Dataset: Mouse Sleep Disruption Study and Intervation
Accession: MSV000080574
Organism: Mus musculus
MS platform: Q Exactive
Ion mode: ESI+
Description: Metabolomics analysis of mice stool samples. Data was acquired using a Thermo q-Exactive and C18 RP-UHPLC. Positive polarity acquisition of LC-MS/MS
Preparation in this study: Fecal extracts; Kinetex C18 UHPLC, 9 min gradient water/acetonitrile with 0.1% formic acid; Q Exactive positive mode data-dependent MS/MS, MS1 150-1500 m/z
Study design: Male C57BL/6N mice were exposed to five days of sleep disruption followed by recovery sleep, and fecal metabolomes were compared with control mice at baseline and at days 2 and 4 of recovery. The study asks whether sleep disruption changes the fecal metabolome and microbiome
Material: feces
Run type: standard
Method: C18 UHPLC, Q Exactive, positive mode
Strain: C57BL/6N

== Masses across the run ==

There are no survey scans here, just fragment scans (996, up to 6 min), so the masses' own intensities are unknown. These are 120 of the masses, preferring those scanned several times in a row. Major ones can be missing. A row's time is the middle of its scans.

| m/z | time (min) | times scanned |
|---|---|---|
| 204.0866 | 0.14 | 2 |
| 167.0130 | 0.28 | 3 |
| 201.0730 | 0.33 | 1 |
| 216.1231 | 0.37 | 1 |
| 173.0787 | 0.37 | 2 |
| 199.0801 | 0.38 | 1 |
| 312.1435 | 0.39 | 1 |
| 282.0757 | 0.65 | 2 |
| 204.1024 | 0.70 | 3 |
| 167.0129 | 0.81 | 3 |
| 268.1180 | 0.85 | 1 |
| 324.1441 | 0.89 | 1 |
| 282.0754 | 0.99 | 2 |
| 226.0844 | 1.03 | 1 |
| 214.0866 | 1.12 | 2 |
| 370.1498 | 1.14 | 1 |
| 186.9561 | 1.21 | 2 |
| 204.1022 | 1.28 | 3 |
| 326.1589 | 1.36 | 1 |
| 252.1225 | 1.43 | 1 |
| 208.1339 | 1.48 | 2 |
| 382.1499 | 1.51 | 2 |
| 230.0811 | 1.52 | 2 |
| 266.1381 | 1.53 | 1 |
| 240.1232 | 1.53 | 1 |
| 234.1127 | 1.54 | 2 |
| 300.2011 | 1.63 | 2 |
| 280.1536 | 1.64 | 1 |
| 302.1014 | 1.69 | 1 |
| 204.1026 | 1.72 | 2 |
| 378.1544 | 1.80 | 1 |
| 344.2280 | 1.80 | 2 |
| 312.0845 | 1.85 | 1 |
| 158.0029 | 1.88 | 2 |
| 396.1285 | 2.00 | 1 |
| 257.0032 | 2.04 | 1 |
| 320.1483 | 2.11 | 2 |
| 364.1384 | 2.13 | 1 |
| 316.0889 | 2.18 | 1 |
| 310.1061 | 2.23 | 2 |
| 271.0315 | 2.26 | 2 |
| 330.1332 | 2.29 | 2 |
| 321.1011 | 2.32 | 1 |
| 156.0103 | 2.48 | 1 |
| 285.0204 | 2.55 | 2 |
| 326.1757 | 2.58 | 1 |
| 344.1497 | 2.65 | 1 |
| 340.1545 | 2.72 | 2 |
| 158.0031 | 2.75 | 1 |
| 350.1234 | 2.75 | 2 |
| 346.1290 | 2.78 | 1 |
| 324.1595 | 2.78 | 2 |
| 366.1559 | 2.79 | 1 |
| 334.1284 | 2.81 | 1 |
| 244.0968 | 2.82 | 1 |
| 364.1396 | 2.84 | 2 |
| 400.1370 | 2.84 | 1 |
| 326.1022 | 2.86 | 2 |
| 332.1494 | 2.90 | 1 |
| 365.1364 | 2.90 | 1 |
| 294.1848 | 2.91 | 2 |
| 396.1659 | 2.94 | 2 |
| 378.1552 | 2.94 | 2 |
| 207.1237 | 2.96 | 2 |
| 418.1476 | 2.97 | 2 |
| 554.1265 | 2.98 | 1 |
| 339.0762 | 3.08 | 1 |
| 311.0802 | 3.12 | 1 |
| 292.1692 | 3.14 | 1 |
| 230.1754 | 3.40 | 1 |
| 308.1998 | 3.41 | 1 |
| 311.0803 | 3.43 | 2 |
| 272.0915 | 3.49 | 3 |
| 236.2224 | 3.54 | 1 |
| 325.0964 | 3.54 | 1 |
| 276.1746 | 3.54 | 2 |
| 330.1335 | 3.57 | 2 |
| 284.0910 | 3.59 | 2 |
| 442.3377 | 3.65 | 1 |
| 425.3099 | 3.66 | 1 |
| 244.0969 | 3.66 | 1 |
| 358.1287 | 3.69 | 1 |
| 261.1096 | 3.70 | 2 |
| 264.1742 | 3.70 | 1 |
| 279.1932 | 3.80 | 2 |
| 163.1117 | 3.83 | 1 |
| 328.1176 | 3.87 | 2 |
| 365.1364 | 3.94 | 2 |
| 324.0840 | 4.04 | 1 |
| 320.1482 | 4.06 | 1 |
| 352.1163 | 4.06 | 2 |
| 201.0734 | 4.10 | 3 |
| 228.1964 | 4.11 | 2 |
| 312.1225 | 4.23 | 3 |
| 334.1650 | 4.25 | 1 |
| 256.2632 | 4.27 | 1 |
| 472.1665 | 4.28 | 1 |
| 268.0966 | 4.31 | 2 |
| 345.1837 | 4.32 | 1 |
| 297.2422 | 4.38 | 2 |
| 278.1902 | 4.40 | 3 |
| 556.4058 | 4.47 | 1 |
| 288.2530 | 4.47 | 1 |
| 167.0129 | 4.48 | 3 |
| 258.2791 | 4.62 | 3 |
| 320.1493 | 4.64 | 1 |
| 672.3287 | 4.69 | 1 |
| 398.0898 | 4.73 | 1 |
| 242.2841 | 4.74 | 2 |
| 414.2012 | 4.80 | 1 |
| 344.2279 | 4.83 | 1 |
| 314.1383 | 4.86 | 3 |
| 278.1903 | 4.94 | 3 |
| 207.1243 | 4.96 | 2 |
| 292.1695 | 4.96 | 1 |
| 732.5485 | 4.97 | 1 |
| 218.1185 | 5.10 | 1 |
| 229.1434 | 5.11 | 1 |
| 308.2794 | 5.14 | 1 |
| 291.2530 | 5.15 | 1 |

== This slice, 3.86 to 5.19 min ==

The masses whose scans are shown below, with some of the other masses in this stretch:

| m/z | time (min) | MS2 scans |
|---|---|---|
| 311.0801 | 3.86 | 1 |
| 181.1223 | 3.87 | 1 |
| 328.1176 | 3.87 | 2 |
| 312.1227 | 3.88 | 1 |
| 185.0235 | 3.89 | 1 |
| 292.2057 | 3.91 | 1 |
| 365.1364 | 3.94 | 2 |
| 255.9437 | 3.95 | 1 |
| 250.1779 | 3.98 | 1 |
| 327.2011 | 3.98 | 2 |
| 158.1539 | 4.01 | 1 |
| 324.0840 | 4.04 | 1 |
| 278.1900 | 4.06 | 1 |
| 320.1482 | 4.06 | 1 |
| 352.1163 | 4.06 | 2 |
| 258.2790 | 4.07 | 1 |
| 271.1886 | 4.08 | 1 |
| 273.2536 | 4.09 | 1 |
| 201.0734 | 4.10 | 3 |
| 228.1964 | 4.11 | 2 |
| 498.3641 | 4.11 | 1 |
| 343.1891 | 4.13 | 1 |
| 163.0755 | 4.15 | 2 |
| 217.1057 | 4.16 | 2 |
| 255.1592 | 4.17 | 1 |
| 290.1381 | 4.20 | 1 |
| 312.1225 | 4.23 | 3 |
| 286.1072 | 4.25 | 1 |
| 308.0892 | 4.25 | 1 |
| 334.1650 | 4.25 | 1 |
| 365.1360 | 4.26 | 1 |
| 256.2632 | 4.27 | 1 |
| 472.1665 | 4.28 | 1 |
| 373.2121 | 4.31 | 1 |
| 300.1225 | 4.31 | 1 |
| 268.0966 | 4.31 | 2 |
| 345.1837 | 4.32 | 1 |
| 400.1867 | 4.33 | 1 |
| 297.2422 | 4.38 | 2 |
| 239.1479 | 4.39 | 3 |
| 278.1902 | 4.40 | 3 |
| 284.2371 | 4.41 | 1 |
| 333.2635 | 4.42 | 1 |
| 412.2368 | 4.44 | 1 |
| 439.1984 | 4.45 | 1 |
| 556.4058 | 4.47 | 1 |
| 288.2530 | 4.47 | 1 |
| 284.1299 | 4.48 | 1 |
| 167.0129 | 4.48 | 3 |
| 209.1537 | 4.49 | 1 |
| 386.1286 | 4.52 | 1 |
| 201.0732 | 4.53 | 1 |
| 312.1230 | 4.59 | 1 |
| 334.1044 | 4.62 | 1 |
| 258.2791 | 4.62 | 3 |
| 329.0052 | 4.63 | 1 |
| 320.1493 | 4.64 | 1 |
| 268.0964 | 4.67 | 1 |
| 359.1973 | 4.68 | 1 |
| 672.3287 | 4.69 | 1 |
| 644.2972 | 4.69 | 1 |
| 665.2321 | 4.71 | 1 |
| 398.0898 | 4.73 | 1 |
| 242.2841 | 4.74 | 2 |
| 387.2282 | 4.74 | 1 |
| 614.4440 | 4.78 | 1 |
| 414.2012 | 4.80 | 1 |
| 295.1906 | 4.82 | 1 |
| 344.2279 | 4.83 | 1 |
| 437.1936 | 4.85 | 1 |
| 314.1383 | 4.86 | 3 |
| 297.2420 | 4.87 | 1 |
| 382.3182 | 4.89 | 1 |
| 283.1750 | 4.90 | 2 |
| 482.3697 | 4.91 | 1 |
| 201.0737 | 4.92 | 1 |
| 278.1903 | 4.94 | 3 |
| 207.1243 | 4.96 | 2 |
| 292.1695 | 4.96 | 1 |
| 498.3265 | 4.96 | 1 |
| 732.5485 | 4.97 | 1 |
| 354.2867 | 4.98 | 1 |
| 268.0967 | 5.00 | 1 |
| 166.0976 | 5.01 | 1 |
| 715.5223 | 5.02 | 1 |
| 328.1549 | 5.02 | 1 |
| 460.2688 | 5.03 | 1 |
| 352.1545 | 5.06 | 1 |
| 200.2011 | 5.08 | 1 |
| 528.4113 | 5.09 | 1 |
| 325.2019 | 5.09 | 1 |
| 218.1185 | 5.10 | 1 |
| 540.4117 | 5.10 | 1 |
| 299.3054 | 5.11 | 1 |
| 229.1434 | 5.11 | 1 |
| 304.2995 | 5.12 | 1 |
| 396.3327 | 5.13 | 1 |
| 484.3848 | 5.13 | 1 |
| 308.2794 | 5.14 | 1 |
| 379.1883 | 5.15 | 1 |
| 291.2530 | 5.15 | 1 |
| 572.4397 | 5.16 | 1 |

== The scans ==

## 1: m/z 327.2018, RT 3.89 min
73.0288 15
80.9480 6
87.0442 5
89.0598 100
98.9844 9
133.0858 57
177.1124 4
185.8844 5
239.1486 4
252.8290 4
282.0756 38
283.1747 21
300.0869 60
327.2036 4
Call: [M+H]+ of C14H30O8, probably heptaethylene glycol, OCCOCCOCCOCCOCCOCCOCCO. (p = 0.79). Class: Organooxygen compounds.
Candidates for C14H30O8 [M+H]+, with the chance of each:
heptaethylene glycol, OCCOCCOCCOCCOCCOCCOCCO (79%)
something else (21%)
Peak formulas, by exact mass:
327.2036 precursor
283.1747 C12H27O7+ loss of C2H4O
239.1486 C10H23O6+ (piece *OCCOCCOCCOCCOCCO)
177.1124 C8H17O4+ (piece *CCOCCOCCOCCO)
133.0858 C6H13O3+ (piece *CCOCCOCCO)
89.0598 C4H9O2+ (piece *CCOCCO)
87.0442 C4H7O2+
73.0288 C3H5O2+

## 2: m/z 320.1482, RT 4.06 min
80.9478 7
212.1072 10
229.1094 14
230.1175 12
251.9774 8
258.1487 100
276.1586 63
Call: Best ion formula, uncertain: C17H22NO5+. (p = 0.76).
Peak formulas, by exact mass:
276.1586 C16H22NO3+ loss of CO2
258.1487 C16H20NO2+ loss of CH2O3
230.1175 C14H16NO2+ loss of C3H6O3
229.1094 C14H15NO2+•
212.1072 C14H14NO+

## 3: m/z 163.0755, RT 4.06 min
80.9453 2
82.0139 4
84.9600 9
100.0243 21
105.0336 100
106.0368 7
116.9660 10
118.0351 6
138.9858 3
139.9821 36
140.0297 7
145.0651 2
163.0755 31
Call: Ion formula C10H11O2+; adduct and structure open. A better scan would help confirm this. (p = 0.92).
Candidates, with the chance of each:
3-hydroxypropyl benzoate, O=C(OCCCO)c1ccccc1 as [M+H-H2O]+ (4%)
Benzoylacetone, CC(=O)CC(=O)c1ccccc1 as [M+H]+ (4%)
Allyl benzoate, C=CCOC(=O)c1ccccc1 as [M+H]+ (3%)
something else (89%)
Peak formulas, by exact mass:
163.0755 precursor
105.0336 C7H5O+ loss of C3H6O

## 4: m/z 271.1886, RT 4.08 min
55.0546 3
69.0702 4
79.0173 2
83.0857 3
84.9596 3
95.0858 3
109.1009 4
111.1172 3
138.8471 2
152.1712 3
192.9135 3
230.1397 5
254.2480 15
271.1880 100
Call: Small ions: 109.1009 C8H13+, 95.0858 C7H11+, 83.0857 C6H11+, 69.0702 C5H9+, 55.0546 C4H7+.

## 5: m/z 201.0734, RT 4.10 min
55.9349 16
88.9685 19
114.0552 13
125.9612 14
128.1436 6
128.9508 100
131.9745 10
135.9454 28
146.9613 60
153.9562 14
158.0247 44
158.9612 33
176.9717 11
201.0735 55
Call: Reads as inorganic or metal-containing ion. (p = 0.80)

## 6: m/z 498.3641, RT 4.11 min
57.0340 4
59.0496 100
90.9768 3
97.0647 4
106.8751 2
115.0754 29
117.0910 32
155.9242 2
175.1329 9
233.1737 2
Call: Likely formula C24H48O9 ([M+NH4]+, ion C24H52NO9+). (p = 0.88). Class: Organooxygen compounds.
Peak formulas, by exact mass:
175.1329 C9H19O3+
117.0910 C6H13O2+
115.0754 C6H11O2+
97.0647 C6H9O+
59.0496 C3H7O+
57.0340 C3H5O+

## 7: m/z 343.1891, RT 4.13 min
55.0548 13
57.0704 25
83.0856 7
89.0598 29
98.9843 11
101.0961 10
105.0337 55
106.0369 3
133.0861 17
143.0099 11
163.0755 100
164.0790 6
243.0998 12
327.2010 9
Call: Small ions: 89.0598 C4H9O2+, 83.0856 C6H11+, 57.0704 C4H9+, 55.0548 C4H7+. Commonly read as 89.0598 (polyethylene glycol unit), though other structures fit. Candidate ion formulas, none certain: C14H32O7P+, score 0.08.

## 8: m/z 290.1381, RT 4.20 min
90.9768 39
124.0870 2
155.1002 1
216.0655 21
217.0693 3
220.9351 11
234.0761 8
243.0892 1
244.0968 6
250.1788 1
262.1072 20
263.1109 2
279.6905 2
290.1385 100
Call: Likely formula C16H19NO4 ([M+H]+, ion C16H20NO4+). (p = 0.85).
Peak formulas, by exact mass:
290.1385 precursor
262.1072 C14H16NO4+ loss of C2H4
244.0968 C14H14NO3+ loss of C2H6O
234.0761 C12H12NO4+ loss of C4H8
216.0655 C12H10NO3+ loss of C4H10O

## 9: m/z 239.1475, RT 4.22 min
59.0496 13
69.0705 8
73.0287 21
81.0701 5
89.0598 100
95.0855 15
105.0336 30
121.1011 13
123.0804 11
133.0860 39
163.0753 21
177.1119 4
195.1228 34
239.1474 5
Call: [M+H]+ of C10H22O6; a weak lead is pentaethylene glycol, OCCOCCOCCOCCOCCO or something close to it. A better scan would help confirm this. (p = 0.54).
Candidates for C10H22O6 [M+H]+, with the chance of each:
pentaethylene glycol, OCCOCCOCCOCCOCCO (47%)
something else (53%)
Peak formulas, by exact mass:
239.1474 precursor
195.1228 C8H19O5+ loss of C2H4O
177.1119 C8H17O4+ loss of C2H6O2
133.0860 C6H13O3+
123.0804 C8H11O+
121.1011 C9H13+
105.0336 C7H5O+
95.0855 C7H11+
89.0598 C4H9O2+
81.0701 C6H9+
73.0287 C3H5O2+
69.0705 C5H9+
59.0496 C3H7O+

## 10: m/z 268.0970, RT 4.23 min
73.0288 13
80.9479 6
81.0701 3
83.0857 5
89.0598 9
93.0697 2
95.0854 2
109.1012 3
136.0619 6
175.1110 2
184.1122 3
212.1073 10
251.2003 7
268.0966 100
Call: Best ion formula, uncertain: C16H14NO3+.

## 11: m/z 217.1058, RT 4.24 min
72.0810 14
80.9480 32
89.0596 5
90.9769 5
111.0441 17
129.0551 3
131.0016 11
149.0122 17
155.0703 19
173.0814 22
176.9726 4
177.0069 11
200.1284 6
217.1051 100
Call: Small ions: 89.0596 C4H9O2+, 72.0810 C4H10N+.

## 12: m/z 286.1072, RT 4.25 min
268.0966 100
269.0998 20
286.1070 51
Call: [M+H]+ of C16H15NO4, probably Coumarin 343, O=C(O)c1cc2cc3c4c(c2oc1=O)CCCN4CCC3. (p = 0.82). Class: Coumarins and derivatives.
Candidates for C16H15NO4 [M+H]+, with the chance of each:
Coumarin 343, O=C(O)c1cc2cc3c4c(c2oc1=O)CCCN4CCC3 (82%)
something else (18%)
Peak formulas, by exact mass:
286.1070 precursor
268.0966 C16H14NO3+ loss of H2O

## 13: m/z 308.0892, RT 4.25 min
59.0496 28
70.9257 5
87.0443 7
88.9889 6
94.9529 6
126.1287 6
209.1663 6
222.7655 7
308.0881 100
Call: Elutes with scan 12, and together they fit one molecule, C16H15NO4, as [M+H]+ there and [M+Na]+ here. So this ion is probably C16H15NNaO4+.

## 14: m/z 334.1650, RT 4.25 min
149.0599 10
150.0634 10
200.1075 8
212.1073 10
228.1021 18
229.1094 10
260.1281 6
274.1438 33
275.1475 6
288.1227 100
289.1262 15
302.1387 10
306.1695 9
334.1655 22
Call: Likely formula C18H23NO5 ([M+H]+, ion C18H24NO5+). (p = 0.88).
Peak formulas, by exact mass:
334.1655 precursor
306.1695 C17H24NO4+ loss of CO
302.1387 C17H20NO4+ loss of CH4O
288.1227 C16H18NO4+ loss of C2H6O
274.1438 C16H20NO3+ loss of C2H4O2
260.1281 C15H18NO3+ loss of C3H6O2
229.1094 C14H15NO2+•
228.1021 C14H14NO2+
212.1073 C14H14NO+
200.1075 C13H14NO+
149.0599 C9H9O2+

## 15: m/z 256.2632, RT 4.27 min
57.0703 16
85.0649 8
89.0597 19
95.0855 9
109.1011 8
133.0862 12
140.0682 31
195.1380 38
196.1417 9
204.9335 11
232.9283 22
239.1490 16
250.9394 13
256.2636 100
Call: Best ion formula, uncertain: C16H34NO+. A better scan would help confirm this. Some main peaks are unassigned, so the spectrum may be mixed.

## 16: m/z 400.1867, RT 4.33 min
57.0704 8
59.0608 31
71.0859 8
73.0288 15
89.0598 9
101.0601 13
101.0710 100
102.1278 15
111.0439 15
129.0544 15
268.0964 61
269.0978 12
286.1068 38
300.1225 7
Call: Small ions: 102.1278 C6H16N+, 101.0710 C4H9N2O+, 89.0598 C4H9O2+, 73.0288 C3H5O2+, 71.0859 C5H11+, 59.0608 C2H7N2+, 57.0704 C4H9+. Candidate ion formulas, none certain: C21H26N3O5+, score 0.48.

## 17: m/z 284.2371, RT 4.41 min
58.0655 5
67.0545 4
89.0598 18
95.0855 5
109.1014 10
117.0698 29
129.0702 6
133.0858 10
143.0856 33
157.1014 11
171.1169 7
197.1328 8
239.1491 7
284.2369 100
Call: Likely formula C20H29N ([M+H]+, ion C20H30N+). (p = 0.87).
Candidates for C20H29N [M+H]+, with the chance of each:
CN(C)CCC=C1c2ccccc2CCC2CCCCC12 (28%)
something else (72%)
Peak formulas, by exact mass:
284.2369 precursor
197.1328 C15H17+ loss of C5H13N
171.1169 C13H15+
157.1014 C12H13+
143.0856 C11H11+
129.0702 C10H9+
117.0698 C9H9+
109.1014 C8H13+
95.0855 C7H11+
67.0545 C5H7+
58.0655 C3H8N+

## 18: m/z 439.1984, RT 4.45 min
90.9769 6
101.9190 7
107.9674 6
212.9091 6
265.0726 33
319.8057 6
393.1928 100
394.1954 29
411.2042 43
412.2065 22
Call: Losses from the precursor: CO to 411.2042, CH2O2 to 393.1928.

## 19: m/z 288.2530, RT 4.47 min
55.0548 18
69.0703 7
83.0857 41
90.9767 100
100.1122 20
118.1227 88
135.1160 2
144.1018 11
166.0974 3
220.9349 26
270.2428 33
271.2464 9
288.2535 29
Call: Likely formula C16H33NO3 ([M+H]+, ion C16H34NO3+). (p = 0.98). Class: Fatty Acyls.
Candidates for C16H33NO3 [M+H]+, with the chance of each:
CCCCCCCC(O)CC(=O)NC(CO)CCCC (in silico) (7%)
CCCCCCCC(O)CC(=O)NCCCCCCO (in silico) (4%)
something else (89%)
Peak formulas, by exact mass:
288.2535 precursor
270.2428 C16H32NO2+ loss of H2O
144.1018 C7H14NO2+
118.1227 C6H16NO+
100.1122 C6H14N+
83.0857 C6H11+
69.0703 C5H9+
55.0548 C4H7+

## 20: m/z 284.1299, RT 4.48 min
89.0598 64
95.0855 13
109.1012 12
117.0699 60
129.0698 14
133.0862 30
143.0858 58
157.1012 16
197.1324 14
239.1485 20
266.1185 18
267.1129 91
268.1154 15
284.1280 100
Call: Losses from the precursor: H2O to 266.1185. Small ions: 157.1012 C12H13+, 143.0858 C11H11+, 129.0698 C10H9+, 117.0699 C9H9+, 109.1012 C8H13+, 95.0855 C7H11+, 89.0598 C4H9O2+. Commonly read as 89.0598 (polyethylene glycol unit), though other structures fit.

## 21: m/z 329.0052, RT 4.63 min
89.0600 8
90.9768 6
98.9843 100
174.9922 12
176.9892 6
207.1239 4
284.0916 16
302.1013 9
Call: Reads as inorganic or metal-containing ion. (p = 0.80)

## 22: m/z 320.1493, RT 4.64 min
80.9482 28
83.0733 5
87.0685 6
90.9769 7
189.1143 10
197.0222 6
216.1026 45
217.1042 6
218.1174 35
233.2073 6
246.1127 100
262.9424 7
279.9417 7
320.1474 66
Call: Candidate ion formulas, none certain: C17H22NO5+, score 0.75. The first would be C17H21NO5 as [M+H]+. Assuming C17H22NO5+: fragment formulas: 246.1127 C14H16NO3+, 218.1174 C13H16NO2+, 216.1026 C13H14NO2+.

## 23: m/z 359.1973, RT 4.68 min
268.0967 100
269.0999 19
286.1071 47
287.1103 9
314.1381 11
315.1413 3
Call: Best ion formula, uncertain: C20H27N2O4+. Some main peaks are unassigned, so the spectrum may be mixed.

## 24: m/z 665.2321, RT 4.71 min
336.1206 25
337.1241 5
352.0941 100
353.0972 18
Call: Candidate ion formulas, none certain: C32H38N2NaO12+, score 0.17; C28H41O18+, score 0.10.

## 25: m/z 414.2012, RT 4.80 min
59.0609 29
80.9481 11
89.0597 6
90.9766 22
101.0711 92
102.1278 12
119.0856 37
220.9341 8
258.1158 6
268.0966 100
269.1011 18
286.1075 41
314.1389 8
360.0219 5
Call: Small ions: 119.0856 C9H11+, 102.1278 C6H16N+, 101.0711 C4H9N2O+, 89.0597 C4H9O2+, 59.0609 C2H7N2+. Candidate ion formulas, none certain: C22H28N3O5+, score 0.19.

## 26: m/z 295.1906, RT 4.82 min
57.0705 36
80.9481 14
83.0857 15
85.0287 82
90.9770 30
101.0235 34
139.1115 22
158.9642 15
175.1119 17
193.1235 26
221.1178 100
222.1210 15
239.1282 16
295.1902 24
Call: Likely formula C17H26O4 ([M+H]+, ion C17H27O4+). (p = 0.85).
Peak formulas, by exact mass:
295.1902 precursor
239.1282 C13H19O4+ loss of C4H8
221.1178 C13H17O3+ loss of C4H10O
193.1235 C12H17O2+
175.1119 C12H15O+
139.1115 C9H15O+
101.0235 C4H5O3+
85.0287 C4H5O2+
83.0857 C6H11+
57.0705 C4H9+

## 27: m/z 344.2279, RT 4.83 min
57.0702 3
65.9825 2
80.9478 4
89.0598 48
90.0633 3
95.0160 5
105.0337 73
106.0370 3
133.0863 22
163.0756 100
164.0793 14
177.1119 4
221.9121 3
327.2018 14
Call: [M+NH4]+ of C14H30O8, probably heptaethylene glycol, OCCOCCOCCOCCOCCOCCOCCO. (p = 0.89). Class: Organooxygen compounds.
Candidates for C14H30O8 [M+NH4]+, with the chance of each:
heptaethylene glycol, OCCOCCOCCOCCOCCOCCOCCO (89%)
something else (11%)
Peak formulas, by exact mass:
327.2018 C14H31O8+ loss of NH3
177.1119 C8H17O4+ (piece *CCOCCOCCOCCO)
163.0756 C10H11O2+
133.0863 C6H13O3+ (piece *CCOCCOCCO)
105.0337 C7H5O+
89.0598 C4H9O2+ (piece *CCOCCO)

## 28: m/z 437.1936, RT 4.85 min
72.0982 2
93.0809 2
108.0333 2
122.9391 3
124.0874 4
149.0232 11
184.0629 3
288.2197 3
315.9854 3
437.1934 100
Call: Best ion formula, uncertain: C24H30NaO6+. A better scan would help confirm this.

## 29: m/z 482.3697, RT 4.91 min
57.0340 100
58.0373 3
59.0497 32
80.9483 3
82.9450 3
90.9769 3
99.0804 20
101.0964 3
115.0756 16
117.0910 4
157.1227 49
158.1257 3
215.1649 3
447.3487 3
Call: Likely formula C24H48O8 ([M+NH4]+, ion C24H52NO8+). (p = 0.86). Class: Organooxygen compounds.
Candidates for C24H48O8 [M+NH4]+, with the chance of each:
C=CCOCC(C)OCC(C)OCC(C)OCC(C)OCC(C)OCC(C)OCC(C)O (in silico) (22%)
something else (78%)
Peak formulas, by exact mass:
157.1227 C9H17O2+
117.0910 C6H13O2+
115.0756 C6H11O2+
99.0804 C6H11O+
59.0497 C3H7O+
57.0340 C3H5O+

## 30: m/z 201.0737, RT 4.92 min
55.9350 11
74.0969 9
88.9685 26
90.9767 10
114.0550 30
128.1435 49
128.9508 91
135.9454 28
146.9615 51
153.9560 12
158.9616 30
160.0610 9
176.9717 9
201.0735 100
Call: Reads as inorganic or metal-containing ion. (p = 0.80)

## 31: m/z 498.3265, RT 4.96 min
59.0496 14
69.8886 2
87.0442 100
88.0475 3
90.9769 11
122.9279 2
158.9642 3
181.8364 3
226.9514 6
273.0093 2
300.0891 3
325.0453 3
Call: Likely formula C23H44O10 ([M+NH4]+, ion C23H48NO10+). (p = 0.74).
Candidates for C23H44O10 [M+NH4]+, with the chance of each:
CC(=O)OCCOCC(C)OCC(C)OCC(C)OCC(C)OCC(C)OCCOC(C)=O (in silico) (6%)
CC(COC(C)COC(C)COC(C)COC(C)COC(C)COC(C)COC=O)OC=O (in silico) (5%)
something else (89%)
Peak formulas, by exact mass:
87.0442 C4H7O2+
59.0496 C3H7O+

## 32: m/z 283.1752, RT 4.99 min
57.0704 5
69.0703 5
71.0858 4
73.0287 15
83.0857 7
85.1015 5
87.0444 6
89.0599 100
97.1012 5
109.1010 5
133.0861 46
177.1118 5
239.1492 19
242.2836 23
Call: Tentatively Hexaethylene glycol, OCCOCCOCCOCCOCCOCCO (C12H26O7, [M+H]+). (p = 0.57). Class: Organooxygen compounds.
Candidates for C12H26O7 [M+H]+, with the chance of each:
Hexaethylene glycol, OCCOCCOCCOCCOCCOCCO (57%)
something else (43%)
Peak formulas, by exact mass:
239.1492 C10H23O6+ loss of C2H4O
177.1118 C8H17O4+
133.0861 C6H13O3+
109.1010 C8H13+
97.1012 C7H13+
89.0599 C4H9O2+
87.0444 C4H7O2+
85.1015 C6H13+
83.0857 C6H11+
73.0287 C3H5O2+
71.0858 C5H11+
69.0703 C5H9+
57.0704 C4H9+

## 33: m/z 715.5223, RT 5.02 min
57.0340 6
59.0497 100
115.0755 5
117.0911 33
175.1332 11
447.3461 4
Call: [M+H]+ of C36H74O13, probably PPG (12), CC(O)COC(C)COC(C)COC(C)COC(C)COC(C)COC(C)COC(C)COC(C)COC(C)COC(C)COC(C)CO. (p = 0.88). Class: Organooxygen compounds.
Candidates for C36H74O13 [M+H]+, with the chance of each:
PPG (12), CC(O)COC(C)COC(C)COC(C)COC(C)COC(C)COC(C)COC(C)COC(C)COC(C)COC(C)COC(C)CO (88%)
something else (12%)
Peak formulas, by exact mass:
175.1332 C9H19O3+
117.0911 C6H13O2+
115.0755 C6H11O2+
59.0497 C3H7O+
57.0340 C3H5O+

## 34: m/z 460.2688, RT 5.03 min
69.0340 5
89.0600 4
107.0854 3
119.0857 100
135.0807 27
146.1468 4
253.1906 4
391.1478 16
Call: Small ions: 119.0857 C9H11+. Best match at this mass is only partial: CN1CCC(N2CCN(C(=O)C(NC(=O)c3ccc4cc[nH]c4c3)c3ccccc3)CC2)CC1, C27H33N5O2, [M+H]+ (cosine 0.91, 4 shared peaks).

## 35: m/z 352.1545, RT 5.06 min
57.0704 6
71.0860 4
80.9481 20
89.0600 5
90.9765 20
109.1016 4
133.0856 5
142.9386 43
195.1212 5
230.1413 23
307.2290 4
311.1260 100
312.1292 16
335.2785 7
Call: Small ions: 89.0600 C4H9O2+, 57.0704 C4H9+.

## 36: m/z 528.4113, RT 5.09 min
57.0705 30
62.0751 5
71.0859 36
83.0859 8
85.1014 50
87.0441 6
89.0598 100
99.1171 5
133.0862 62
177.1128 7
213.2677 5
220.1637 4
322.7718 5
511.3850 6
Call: [M+NH4]+ of C26H54O9; a weak lead is CCCCCCCCCCOCCOCCOCCOCCOCCOCCOCCOCCO or something close to it. (p = 0.53). Class: Organooxygen compounds.
Candidates for C26H54O9 [M+NH4]+, with the chance of each:
CCCCCCCCCCOCCOCCOCCOCCOCCOCCOCCOCCO (47%)
something else (53%)
Peak formulas, by exact mass:
511.3850 C26H55O9+ loss of NH3
177.1128 C8H17O4+
133.0862 C6H13O3+
99.1171 C7H15+
89.0598 C4H9O2+
87.0441 C4H7O2+
85.1014 C6H13+
83.0859 C6H11+
71.0859 C5H11+
57.0705 C4H9+

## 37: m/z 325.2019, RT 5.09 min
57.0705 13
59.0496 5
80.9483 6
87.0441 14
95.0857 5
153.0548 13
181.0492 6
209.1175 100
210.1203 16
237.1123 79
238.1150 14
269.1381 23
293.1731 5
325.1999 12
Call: Likely formula C18H28O5 ([M+H]+, ion C18H29O5+). (p = 0.80).
Peak formulas, by exact mass:
325.1999 precursor
293.1731 C17H25O4+ loss of CH4O
269.1381 C14H21O5+ loss of C4H8
237.1123 C13H17O4+ loss of C5H12O
209.1175 C12H17O3+
181.0492 C9H9O4+
153.0548 C8H9O3+
95.0857 C7H11+
87.0441 C4H7O2+
59.0496 C3H7O+
57.0705 C4H9+

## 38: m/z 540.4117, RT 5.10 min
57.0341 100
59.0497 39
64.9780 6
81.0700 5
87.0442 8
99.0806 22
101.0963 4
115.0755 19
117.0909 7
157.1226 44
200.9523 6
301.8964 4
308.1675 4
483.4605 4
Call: Likely formula C27H54O9 ([M+NH4]+, ion C27H58NO9+). (p = 0.88). Class: Organooxygen compounds.
Candidates for C27H54O9 [M+NH4]+, with the chance of each:
C=CCOCC(C)OCC(C)OCC(C)OCC(C)OCC(C)OCC(C)OCC(C)OCC(C)O (in silico) (19%)
C=CCOC(C)COC(C)COC(C)COC(C)COC(C)COC(C)COC(C)COC(C)CO (in silico) (3%)
something else (78%)
Peak formulas, by exact mass:
157.1226 C9H17O2+
117.0909 C6H13O2+
115.0755 C6H11O2+
101.0963 C6H13O+
99.0806 C6H11O+
87.0442 C4H7O2+
81.0700 C6H9+
59.0497 C3H7O+
57.0341 C3H5O+

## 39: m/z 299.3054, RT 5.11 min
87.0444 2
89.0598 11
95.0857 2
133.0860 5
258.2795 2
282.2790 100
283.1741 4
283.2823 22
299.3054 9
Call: Likely formula C18H38N2O ([M+H]+, ion C18H39N2O+). (p = 0.84).
Candidates for C18H38N2O [M+H]+, with the chance of each:
N-(2-aminoethyl)hexadecanamide, CCCCCCCCCCCCCCCC(=O)NCCN (19%)
CCCCCCCCCCCCCCC(=O)NCCCN (in silico) (8%)
something else (73%)
Peak formulas, by exact mass:
299.3054 precursor
282.2790 C18H36NO+ loss of NH3

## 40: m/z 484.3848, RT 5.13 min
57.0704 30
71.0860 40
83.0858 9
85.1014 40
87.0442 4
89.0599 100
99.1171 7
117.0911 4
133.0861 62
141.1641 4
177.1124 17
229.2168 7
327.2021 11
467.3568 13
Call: [M+NH4]+ of C24H50O8; a weak lead is CCCCCCCCCCOCCOCCOCCOCCOCCOCCOCCO or something close to it. (p = 0.53). Class: Organooxygen compounds.
Candidates for C24H50O8 [M+NH4]+, with the chance of each:
CCCCCCCCCCOCCOCCOCCOCCOCCOCCOCCO (42%)
something else (58%)
Peak formulas, by exact mass:
467.3568 C24H51O8+ loss of NH3
327.2021 C14H31O8+
229.2168 C14H29O2+
177.1124 C8H17O4+
133.0861 C6H13O3+
99.1171 C7H15+
89.0599 C4H9O2+
85.1014 C6H13+
83.0858 C6H11+
71.0860 C5H11+
57.0704 C4H9+

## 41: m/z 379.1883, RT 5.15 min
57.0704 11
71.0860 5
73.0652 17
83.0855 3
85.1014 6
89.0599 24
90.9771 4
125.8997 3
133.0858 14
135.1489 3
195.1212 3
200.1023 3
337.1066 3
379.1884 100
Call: Small ions: 89.0599 C4H9O2+, 85.1014 C6H13+, 83.0855 C6H11+, 71.0860 C5H11+, 57.0704 C4H9+. Commonly read as 89.0599 (polyethylene glycol unit), though other structures fit.

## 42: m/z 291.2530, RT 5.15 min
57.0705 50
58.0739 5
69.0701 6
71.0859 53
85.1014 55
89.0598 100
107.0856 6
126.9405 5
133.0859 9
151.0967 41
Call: [M+H]+ of C16H34O4; probably 2-[2-(2-decoxyethoxy)ethoxy]ethanol, CCCCCCCCCCOCCOCCOCCO or a near isomer. (p = 0.72). Class: Organooxygen compounds.
Peak formulas, by exact mass:
151.0967 C6H15O4+
107.0856 C8H11+
85.1014 C6H13+
71.0859 C5H11+
69.0701 C5H9+
57.0705 C4H9+

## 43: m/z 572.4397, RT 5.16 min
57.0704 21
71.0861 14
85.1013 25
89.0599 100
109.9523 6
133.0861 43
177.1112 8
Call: [M+NH4]+ of C28H58O10; a weak lead is CCCCCCCCCCOCCOCCOCCOCCOCCOCCOCCOCCOCCO or something close to it. (p = 0.53). Class: Organooxygen compounds.
Candidates for C28H58O10 [M+NH4]+, with the chance of each:
CCCCCCCCCCOCCOCCOCCOCCOCCOCCOCCOCCOCCO (39%)
CC(C)CCCCCCCOCCOCCOCCOCCOCCOCCOCCOCCOCCO (4%)
something else (57%)
Peak formulas, by exact mass:
177.1112 C8H17O4+
133.0861 C6H13O3+
89.0599 C4H9O2+
85.1013 C6H13+
71.0861 C5H11+
57.0704 C4H9+

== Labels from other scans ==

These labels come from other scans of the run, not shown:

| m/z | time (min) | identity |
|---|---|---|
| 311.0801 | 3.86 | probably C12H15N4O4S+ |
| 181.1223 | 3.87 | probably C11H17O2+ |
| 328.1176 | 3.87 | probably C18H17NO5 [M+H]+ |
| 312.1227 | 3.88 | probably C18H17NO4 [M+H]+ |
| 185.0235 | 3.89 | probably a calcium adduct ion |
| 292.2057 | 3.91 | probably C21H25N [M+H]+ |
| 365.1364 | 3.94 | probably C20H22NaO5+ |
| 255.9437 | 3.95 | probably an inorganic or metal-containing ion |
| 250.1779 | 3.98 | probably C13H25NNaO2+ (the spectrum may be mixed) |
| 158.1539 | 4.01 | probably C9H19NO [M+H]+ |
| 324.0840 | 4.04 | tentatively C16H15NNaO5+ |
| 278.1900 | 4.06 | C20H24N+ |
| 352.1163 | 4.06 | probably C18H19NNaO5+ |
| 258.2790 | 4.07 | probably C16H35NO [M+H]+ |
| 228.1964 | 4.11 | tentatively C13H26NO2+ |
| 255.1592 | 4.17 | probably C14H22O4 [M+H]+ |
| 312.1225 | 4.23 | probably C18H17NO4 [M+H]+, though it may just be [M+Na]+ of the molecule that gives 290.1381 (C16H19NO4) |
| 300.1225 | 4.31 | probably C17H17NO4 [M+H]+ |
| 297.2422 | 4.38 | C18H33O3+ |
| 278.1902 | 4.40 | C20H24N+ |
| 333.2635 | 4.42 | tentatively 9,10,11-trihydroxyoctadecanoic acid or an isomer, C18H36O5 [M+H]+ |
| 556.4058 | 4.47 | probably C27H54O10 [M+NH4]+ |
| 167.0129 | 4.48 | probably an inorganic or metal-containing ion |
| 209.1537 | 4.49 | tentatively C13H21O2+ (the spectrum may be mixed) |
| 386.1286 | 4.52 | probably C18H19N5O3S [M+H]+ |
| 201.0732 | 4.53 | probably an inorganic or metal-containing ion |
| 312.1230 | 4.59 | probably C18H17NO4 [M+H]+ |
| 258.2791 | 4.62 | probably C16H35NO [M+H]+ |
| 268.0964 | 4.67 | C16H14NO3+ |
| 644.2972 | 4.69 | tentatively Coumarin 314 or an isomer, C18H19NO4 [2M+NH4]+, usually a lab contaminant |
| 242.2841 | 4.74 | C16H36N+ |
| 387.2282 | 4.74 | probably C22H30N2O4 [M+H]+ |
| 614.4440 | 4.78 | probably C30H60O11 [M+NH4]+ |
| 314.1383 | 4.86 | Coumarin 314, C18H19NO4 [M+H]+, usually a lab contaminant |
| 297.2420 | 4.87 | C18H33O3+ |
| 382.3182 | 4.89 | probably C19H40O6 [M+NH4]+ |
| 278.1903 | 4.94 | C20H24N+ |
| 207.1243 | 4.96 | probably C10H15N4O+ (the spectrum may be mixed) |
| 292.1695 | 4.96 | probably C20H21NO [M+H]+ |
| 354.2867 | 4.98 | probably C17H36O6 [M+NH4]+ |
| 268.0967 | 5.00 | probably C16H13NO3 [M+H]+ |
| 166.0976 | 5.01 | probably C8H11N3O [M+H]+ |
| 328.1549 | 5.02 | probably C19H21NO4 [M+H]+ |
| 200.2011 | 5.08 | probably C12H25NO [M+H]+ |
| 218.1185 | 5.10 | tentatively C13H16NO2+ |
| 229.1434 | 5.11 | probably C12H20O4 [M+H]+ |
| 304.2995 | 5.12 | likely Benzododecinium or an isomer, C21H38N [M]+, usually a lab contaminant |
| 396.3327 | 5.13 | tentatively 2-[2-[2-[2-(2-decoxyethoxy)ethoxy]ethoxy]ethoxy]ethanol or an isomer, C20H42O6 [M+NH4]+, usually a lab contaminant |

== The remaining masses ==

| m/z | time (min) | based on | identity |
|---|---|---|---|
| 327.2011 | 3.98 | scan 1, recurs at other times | likely heptaethylene glycol, C14H30O8 [M+H]+, usually a lab contaminant (perhaps background, or a peak's tail) |
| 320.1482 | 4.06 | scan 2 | tentatively C17H22NO5+ |
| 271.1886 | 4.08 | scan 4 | unassigned |
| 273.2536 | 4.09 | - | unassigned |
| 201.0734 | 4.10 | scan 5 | probably an inorganic or metal-containing ion |
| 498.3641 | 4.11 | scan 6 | probably C24H48O9 [M+NH4]+ |
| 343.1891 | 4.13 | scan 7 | unassigned |
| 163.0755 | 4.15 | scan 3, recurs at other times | probably C10H11O2+ (perhaps background, or a peak's tail) |
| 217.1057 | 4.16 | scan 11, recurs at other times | unassigned (perhaps background, or a peak's tail) |
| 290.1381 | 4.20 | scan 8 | probably C16H19NO4 [M+H]+ |
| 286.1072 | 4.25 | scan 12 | likely Coumarin 343, C16H15NO4 [M+H]+, usually a lab contaminant |
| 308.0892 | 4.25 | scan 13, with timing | probably [M+Na]+ of the molecule that gives 286.1072 (likely Coumarin 343), usually a lab contaminant |
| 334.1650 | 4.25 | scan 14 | probably C18H23NO5 [M+H]+ |
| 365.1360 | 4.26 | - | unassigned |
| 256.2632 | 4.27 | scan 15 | tentatively C16H34NO+ (the spectrum may be mixed) |
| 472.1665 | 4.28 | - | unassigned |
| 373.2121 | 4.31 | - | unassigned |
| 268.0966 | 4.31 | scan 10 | tentatively C16H14NO3+ |
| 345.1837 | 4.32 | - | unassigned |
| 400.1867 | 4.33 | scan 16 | unassigned |
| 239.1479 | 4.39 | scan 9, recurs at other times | tentatively pentaethylene glycol or an isomer, C10H22O6 [M+H]+, usually a lab contaminant (perhaps background, or a peak's tail) |
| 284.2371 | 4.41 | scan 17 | probably C20H29N [M+H]+ |
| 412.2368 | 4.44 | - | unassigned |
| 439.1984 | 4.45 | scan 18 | unassigned |
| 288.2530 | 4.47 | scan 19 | probably C16H33NO3 [M+H]+ |
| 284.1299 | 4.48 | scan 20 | unassigned |
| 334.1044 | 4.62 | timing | probably [M+Na]+ of the molecule that gives 312.1230 (C18H17NO4) |
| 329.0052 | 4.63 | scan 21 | probably an inorganic or metal-containing ion |
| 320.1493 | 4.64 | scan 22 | unassigned |
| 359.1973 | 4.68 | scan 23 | tentatively C20H27N2O4+ (the spectrum may be mixed) |
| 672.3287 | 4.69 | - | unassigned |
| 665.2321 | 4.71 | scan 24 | unassigned |
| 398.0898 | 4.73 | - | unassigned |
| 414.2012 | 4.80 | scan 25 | unassigned |
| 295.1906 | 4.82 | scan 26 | probably C17H26O4 [M+H]+ |
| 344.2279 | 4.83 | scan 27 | likely heptaethylene glycol, C14H30O8 [M+NH4]+, usually a lab contaminant |
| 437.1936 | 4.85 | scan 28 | tentatively C24H30NaO6+ |
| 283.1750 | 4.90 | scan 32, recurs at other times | tentatively Hexaethylene glycol, C12H26O7 [M+H]+, usually a lab contaminant (perhaps background, or a peak's tail) |
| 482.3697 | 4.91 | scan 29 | probably C24H48O8 [M+NH4]+ |
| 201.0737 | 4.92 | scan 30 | probably an inorganic or metal-containing ion |
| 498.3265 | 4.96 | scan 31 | probably C23H44O10 [M+NH4]+ |
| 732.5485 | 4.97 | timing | probably [M+NH4]+ of the molecule that gives 715.5223 (likely PPG (12)), usually a lab contaminant |
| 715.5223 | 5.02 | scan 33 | likely PPG (12), C36H74O13 [M+H]+, usually a lab contaminant |
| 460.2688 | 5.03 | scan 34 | unassigned |
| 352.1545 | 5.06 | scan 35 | unassigned |
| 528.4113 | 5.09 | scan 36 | tentatively CCCCCCCCCCOCCOCCOCCOCCOCCOCCOCCOCCO or an isomer, C26H54O9 [M+NH4]+, usually a lab contaminant |
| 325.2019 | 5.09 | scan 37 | probably C18H28O5 [M+H]+ |
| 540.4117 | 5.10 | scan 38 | probably C27H54O9 [M+NH4]+ |
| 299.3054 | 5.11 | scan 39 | probably C18H38N2O [M+H]+ |
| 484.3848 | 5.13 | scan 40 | tentatively CCCCCCCCCCOCCOCCOCCOCCOCCOCCOCCO or an isomer, C24H50O8 [M+NH4]+, usually a lab contaminant |
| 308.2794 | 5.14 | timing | probably [M+NH4]+ of the molecule that gives 291.2530 (likely 2-[2-(2-decoxyethoxy)ethoxy]ethanol or an isomer), usually a lab contaminant |
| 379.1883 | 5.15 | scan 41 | unassigned |
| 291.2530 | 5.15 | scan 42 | likely 2-[2-(2-decoxyethoxy)ethoxy]ethanol or an isomer, C16H34O4 [M+H]+, usually a lab contaminant |
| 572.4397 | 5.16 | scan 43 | tentatively CCCCCCCCCCOCCOCCOCCOCCOCCOCCOCCOCCOCCO or an isomer, C28H58O10 [M+NH4]+, usually a lab contaminant |

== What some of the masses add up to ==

- At 4.25 min, 2 masses probably come from one molecule, likely Coumarin 343 (C16H15NO4), usually a lab contaminant: 286.1072 [M+H]+ and 308.0892 [M+Na]+.
- At 4.59 min, 2 masses probably come from one molecule, C18H17NO4: 312.1230 [M+H]+ and 334.1044 [M+Na]+.
- At 5.02 min, 2 masses probably come from one molecule, likely PPG (12) (C36H74O13), usually a lab contaminant: 715.5223 [M+H]+ and 732.5485 [M+NH4]+.
- At 5.15 min, 2 masses probably come from one molecule, likely 2-[2-(2-decoxyethoxy)ethoxy]ethanol or an isomer (C16H34O4), usually a lab contaminant: 291.2530 [M+H]+ and 308.2794 [M+NH4]+.